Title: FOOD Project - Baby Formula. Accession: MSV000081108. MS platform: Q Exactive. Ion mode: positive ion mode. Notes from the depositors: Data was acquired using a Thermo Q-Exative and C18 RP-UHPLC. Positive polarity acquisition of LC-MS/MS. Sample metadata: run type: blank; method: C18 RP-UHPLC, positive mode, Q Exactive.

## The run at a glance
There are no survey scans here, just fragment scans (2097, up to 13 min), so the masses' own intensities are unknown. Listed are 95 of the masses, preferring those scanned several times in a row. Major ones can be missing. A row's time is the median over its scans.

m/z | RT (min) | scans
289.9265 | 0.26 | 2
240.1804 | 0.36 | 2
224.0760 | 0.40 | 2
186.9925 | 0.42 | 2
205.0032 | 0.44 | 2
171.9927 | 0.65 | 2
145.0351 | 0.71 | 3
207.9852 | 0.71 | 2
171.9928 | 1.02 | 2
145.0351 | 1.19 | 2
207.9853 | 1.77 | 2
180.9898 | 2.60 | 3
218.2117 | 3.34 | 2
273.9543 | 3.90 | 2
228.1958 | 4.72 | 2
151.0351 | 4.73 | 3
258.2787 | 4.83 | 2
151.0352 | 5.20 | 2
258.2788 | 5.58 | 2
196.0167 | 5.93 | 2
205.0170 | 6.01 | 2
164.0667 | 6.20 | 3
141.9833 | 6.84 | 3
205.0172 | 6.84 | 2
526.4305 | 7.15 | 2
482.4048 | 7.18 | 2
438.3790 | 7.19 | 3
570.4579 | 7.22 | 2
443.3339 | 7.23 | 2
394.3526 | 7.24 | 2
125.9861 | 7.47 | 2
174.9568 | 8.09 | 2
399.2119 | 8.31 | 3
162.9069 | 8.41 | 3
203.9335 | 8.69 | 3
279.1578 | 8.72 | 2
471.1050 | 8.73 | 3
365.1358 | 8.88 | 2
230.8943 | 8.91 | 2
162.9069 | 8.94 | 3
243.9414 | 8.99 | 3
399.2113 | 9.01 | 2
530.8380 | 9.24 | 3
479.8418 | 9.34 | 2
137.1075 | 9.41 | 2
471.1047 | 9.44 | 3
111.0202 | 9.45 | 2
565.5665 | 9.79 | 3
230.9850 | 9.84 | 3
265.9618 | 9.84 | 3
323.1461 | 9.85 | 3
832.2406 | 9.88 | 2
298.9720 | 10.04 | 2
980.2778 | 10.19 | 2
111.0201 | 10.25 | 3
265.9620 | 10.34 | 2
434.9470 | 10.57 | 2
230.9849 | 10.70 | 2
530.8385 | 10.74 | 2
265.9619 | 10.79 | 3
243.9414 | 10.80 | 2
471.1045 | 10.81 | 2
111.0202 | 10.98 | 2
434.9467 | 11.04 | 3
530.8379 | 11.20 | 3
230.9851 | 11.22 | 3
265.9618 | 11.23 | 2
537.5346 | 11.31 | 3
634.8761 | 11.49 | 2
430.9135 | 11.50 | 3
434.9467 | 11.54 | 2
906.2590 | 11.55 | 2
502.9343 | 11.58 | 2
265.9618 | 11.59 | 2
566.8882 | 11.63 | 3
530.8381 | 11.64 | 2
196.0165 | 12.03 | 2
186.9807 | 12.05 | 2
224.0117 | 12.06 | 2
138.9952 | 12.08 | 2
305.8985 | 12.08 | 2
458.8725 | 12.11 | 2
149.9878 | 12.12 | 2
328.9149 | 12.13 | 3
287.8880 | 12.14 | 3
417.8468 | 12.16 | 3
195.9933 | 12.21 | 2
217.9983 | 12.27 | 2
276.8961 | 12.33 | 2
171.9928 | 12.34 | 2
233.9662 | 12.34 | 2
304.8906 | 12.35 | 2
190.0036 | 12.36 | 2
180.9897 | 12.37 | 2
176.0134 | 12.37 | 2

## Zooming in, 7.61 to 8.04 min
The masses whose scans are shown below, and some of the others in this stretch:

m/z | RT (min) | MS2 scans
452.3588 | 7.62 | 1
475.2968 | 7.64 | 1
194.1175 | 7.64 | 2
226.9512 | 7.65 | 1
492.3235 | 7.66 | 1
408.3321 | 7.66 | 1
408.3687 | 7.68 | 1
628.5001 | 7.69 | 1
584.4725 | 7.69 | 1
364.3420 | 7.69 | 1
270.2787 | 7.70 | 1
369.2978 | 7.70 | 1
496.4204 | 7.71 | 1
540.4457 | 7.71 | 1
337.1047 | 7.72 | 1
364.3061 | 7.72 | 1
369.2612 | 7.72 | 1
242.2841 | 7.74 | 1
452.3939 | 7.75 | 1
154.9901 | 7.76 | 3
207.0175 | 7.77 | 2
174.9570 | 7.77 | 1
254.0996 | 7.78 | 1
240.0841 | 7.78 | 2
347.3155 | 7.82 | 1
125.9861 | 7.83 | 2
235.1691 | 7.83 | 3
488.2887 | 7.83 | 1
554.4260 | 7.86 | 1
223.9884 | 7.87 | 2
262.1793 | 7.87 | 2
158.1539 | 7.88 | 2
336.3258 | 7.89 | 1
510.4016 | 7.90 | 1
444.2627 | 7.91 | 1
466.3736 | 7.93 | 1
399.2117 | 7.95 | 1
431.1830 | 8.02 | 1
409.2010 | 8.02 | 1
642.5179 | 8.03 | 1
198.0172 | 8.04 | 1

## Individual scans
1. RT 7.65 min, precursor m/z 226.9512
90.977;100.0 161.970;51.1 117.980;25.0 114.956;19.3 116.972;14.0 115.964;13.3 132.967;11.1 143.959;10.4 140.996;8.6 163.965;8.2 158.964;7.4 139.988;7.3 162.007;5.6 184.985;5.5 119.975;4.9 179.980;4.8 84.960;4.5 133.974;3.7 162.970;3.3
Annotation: Reads as salt cluster ion.

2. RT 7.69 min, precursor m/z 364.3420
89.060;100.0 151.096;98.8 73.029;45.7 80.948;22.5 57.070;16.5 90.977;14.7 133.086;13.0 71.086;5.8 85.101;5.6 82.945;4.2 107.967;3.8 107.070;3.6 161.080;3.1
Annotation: Assigned product ions: 151.096 C6H15O4+, 85.101 C6H13+, 73.029 C3H5O2+, 71.086 C5H11+, 57.070 C4H9+. Tentatively 2-[2-(2-tetradecoxyethoxy)ethoxy]ethanol, CCCCCCCCCCCCCCOCCOCCOCCO or a related isomer (C20H42O4, [M+NH4]+). Likely class: Organooxygen compounds.

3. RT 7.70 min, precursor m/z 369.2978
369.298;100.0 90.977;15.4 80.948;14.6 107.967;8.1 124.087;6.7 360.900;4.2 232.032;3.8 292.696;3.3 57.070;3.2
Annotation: Elutes with scan 2, and together they fit one molecule, C20H42O4, as [M+NH4]+ there and [M+Na]+ here. That would make the ion C20H42NaO4+.

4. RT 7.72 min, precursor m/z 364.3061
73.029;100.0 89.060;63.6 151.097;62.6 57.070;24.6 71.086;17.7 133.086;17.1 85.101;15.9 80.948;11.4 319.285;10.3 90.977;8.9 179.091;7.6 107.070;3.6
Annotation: Precursor loses CH3NO to 319.285. Assigned ions: 151.097 C6H15O4+, 73.029 C3H5O2+, 57.070 C4H9+. Likely 2-[2-(2-dodecoxyethoxy)ethoxy]ethyl formate, CCCCCCCCCCCCOCCOCCOCCOC=O or a close isomer (C19H38O5, [M+NH4]+). Likely class: Carboxylic acids and derivatives.

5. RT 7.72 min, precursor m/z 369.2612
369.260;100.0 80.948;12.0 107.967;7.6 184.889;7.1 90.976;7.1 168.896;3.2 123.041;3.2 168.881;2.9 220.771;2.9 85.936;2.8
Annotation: Appears at about the same time as scan 4, and the two masses fit one molecule, C19H38O5, as [M+NH4]+ there and [M+Na]+ here. That would make the ion C19H38NaO5+.

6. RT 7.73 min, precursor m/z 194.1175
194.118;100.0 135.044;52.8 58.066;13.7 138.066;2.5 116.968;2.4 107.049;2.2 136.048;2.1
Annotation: Precursor loses C3H9N to 135.044. Assigned ions: 135.044 C8H7O2+, 107.049 C7H7O+, 58.066 C3H8N+. [M]+ of C11H16NO2; best candidate, uncertain: (4-carboxyphenyl)methyl-trimethylazanium, C[N+](C)(C)Cc1ccc(C(=O)O)cc1.
Possible structures for C11H16NO2 [M]+ (probability):
(4-carboxyphenyl)methyl-trimethylazanium, C[N+](C)(C)Cc1ccc(C(=O)O)cc1 0.58
(3-carboxyphenyl)methyl-trimethylazanium, C[N+](C)(C)Cc1cccc(C(=O)O)c1 0.06
not listed 0.36

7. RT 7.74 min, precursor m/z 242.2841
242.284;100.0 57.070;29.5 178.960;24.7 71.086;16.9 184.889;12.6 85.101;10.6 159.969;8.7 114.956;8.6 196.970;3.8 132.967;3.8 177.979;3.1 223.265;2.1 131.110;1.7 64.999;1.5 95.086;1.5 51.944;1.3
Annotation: Assigned product ions: 71.086 C5H11+, 57.070 C4H9+. Composition C16H36N+; not identified further.

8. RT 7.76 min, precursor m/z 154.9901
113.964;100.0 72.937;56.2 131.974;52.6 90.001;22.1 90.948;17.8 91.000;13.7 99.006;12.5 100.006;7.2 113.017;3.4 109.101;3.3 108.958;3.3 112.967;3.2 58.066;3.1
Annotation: Reads as iron adduct ion (FeC4H7N2O+).

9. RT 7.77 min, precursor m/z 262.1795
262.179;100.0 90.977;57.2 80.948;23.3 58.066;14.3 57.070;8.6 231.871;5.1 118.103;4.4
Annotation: No confident formula. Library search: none.

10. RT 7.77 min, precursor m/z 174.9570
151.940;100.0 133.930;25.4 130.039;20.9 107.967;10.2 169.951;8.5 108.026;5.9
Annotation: Reads as inorganic or metal-containing ion.

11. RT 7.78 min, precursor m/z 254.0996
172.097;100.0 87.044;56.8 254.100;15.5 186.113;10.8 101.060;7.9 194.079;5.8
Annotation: Peaks explained: 186.113 C9H16NO3+, 172.097 C8H14NO3+, 87.044 C4H7O2+. [M+Na]+ of C10H17NO5; best candidate, uncertain: 2-[acetyl(2-acetyloxyethyl)amino]ethyl acetate, CC(=O)OCCN(CCOC(C)=O)C(C)=O. Likely class: Carboxylic acids and derivatives.
Possible structures for C10H17NO5 [M+Na]+ (probability):
2-[acetyl(2-acetyloxyethyl)amino]ethyl acetate, CC(=O)OCCN(CCOC(C)=O)C(C)=O 0.65
not listed 0.35

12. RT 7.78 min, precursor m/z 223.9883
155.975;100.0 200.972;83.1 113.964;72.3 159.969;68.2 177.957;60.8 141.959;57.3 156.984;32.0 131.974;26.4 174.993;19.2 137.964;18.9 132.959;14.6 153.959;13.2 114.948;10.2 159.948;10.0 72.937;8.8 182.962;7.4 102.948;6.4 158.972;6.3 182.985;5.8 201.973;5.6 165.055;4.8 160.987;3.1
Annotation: Reads as inorganic or metal-containing ion.

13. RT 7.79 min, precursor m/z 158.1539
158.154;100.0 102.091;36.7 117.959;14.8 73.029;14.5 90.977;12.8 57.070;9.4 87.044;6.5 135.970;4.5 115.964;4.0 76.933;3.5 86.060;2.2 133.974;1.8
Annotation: Precursor loses C4H8 to 102.091. Assigned ions: 102.091 C5H12NO+, 86.060 C4H8NO+, 57.070 C4H9+. Best ion formula, uncertain: C9H20NO+.

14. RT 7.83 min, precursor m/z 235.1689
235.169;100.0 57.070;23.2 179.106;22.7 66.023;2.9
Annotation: Precursor loses C4H8 to 179.106. Fragments: 179.106 C11H15O2+, 57.070 C4H9+. Tentatively 3,5-Ditert-butyl-4-hydroxybenzaldehyde, CC(C)(C)c1cc(C=O)cc(C(C)(C)C)c1O or a related isomer (C15H22O2, [M+H]+).
Possible structures for C15H22O2 [M+H]+ (probability):
3,5-Ditert-butyl-4-hydroxybenzaldehyde, CC(C)(C)c1cc(C=O)cc(C(C)(C)C)c1O 0.49
3,5-Di-tert-butylsalicylaldehyde, CC(C)(C)c1cc(C=O)c(O)c(C(C)(C)C)c1 0.17
not listed 0.34

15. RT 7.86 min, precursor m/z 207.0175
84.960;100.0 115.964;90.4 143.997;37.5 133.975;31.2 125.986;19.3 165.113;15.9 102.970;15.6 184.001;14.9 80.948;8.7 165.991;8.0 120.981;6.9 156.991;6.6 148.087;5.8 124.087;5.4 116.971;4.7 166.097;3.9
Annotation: Reads as inorganic or metal-containing ion.

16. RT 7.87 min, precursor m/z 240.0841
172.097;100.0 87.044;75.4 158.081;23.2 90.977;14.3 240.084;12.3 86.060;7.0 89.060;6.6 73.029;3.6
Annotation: Best ion formula, uncertain: C9H15NNaO5+. Another ion of the same compound would help confirm this.

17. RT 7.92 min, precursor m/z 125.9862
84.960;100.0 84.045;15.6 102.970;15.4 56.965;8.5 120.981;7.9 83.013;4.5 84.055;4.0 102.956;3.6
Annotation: Reads as calcium adduct ion (CaC3H4NO2+).

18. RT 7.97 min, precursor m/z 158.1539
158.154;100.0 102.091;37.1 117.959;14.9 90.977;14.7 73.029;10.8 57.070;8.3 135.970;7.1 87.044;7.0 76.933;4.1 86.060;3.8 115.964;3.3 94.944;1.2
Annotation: Precursor loses C4H8 to 102.091. Best ion formula, uncertain: C9H20NO+.

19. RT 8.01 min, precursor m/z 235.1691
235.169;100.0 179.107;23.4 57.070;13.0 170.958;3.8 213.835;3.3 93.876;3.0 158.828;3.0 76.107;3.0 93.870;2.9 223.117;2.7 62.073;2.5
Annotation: Precursor loses C4H8 to 179.107. C15H23O2+; most likely C15H22O2 as [M+H]+. No structure assigned. A better scan would help confirm this.
Possible structures for C15H22O2 [M+H]+ (probability):
3,5-Ditert-butyl-4-hydroxybenzaldehyde, CC(C)(C)c1cc(C=O)cc(C(C)(C)C)c1O 0.38
3,5-Di-tert-butylsalicylaldehyde, CC(C)(C)c1cc(C=O)c(O)c(C(C)(C)C)c1 0.11
not listed 0.51

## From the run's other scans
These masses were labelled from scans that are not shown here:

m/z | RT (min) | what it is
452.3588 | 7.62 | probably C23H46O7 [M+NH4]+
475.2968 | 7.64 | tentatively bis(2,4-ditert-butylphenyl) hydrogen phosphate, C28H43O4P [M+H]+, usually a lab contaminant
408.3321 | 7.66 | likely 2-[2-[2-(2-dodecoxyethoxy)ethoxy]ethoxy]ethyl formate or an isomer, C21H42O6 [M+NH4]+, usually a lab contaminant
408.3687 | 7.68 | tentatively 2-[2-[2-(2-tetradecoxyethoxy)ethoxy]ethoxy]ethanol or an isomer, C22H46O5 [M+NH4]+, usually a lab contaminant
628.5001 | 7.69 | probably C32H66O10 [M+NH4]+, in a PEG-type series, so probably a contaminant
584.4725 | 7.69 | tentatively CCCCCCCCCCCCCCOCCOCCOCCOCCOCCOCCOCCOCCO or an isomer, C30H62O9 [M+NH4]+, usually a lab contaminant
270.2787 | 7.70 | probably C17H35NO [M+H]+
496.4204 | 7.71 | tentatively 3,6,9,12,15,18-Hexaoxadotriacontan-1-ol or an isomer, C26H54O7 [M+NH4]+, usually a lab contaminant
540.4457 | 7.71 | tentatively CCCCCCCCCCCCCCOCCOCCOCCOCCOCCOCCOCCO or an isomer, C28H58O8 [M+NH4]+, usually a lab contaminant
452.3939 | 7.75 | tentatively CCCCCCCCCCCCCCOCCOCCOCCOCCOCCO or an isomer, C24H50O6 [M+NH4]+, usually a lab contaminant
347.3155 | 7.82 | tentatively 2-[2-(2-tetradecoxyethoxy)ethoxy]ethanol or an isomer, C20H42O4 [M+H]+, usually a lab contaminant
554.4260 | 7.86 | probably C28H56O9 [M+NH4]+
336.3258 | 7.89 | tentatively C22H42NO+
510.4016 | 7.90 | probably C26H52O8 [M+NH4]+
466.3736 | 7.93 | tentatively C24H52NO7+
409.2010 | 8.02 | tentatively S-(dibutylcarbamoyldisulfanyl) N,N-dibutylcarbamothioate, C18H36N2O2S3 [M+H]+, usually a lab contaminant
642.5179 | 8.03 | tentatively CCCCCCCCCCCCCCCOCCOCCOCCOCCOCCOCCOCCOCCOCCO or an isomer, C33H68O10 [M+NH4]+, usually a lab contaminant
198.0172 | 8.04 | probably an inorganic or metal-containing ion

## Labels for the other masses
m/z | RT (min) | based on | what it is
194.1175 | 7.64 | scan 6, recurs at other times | tentatively (4-carboxyphenyl)methyl-trimethylazanium, C11H16NO2 [M]+, usually a lab contaminant (perhaps background, or a peak's tail)
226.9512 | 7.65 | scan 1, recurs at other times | probably a salt cluster ion (perhaps background, or a peak's tail)
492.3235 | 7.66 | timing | probably [M+NH4]+ of the molecule that gives 475.2968 (C28H43O4P), usually a lab contaminant
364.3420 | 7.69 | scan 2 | tentatively 2-[2-(2-tetradecoxyethoxy)ethoxy]ethanol or an isomer, C20H42O4 [M+NH4]+, usually a lab contaminant
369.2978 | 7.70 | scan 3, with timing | probably [M+Na]+ of the molecule that gives 364.3420 (tentatively 2-[2-(2-tetradecoxyethoxy)ethoxy]ethanol or an isomer), usually a lab contaminant
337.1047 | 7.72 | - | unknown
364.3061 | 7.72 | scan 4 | likely 2-[2-(2-dodecoxyethoxy)ethoxy]ethyl formate or an isomer, C19H38O5 [M+NH4]+, usually a lab contaminant
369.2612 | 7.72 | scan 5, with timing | probably [M+Na]+ of the molecule that gives 364.3061 (likely 2-[2-(2-dodecoxyethoxy)ethoxy]ethyl formate or an isomer), usually a lab contaminant
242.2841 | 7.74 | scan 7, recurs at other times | probably C16H36N+ (perhaps background, or a peak's tail)
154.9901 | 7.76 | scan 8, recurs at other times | probably an iron adduct ion (perhaps background, or a peak's tail)
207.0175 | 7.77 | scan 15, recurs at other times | probably an inorganic or metal-containing ion (perhaps background, or a peak's tail)
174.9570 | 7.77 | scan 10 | probably an inorganic or metal-containing ion
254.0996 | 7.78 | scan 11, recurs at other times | tentatively 2-[acetyl(2-acetyloxyethyl)amino]ethyl acetate, C10H17NO5 [M+Na]+, usually a lab contaminant (perhaps background, or a peak's tail)
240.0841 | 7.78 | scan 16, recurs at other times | tentatively C9H15NNaO5+ (perhaps background, or a peak's tail)
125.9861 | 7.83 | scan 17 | probably a calcium adduct ion
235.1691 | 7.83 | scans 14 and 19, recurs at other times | tentatively 3,5-Ditert-butyl-4-hydroxybenzaldehyde or an isomer, C15H22O2 [M+H]+, usually a lab contaminant (perhaps background, or a peak's tail)
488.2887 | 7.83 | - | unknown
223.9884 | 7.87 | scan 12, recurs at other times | probably an inorganic or metal-containing ion (perhaps background, or a peak's tail)
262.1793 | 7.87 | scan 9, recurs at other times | unknown (perhaps background, or a peak's tail)
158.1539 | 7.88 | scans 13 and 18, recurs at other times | tentatively C9H20NO+ (perhaps background, or a peak's tail)
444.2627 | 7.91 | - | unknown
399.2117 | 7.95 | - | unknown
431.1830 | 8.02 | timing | probably [M+Na]+ of the molecule that gives 409.2010 (C18H36N2O2S3), usually a lab contaminant

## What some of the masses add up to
- At 7.64 min, 2 masses probably come from one molecule, tentatively bis(2,4-ditert-butylphenyl) hydrogen phosphate (C28H43O4P), usually a lab contaminant: 475.2968 [M+H]+ and 492.3235 [M+NH4]+.
- At 7.69 min, 2 masses probably come from one molecule, tentatively 2-[2-(2-tetradecoxyethoxy)ethoxy]ethanol or an isomer (C20H42O4), usually a lab contaminant: 364.3420 [M+NH4]+ and 369.2978 [M+Na]+.
- At 7.72 min, 2 masses probably come from one molecule, likely 2-[2-(2-dodecoxyethoxy)ethoxy]ethyl formate or an isomer (C19H38O5), usually a lab contaminant: 364.3061 [M+NH4]+ and 369.2612 [M+Na]+.
- At 8.02 min, 2 masses probably come from one molecule, tentatively S-(dibutylcarbamoyldisulfanyl) N,N-dibutylcarbamothioate (C18H36N2O2S3), usually a lab contaminant: 409.2010 [M+H]+ and 431.1830 [M+Na]+.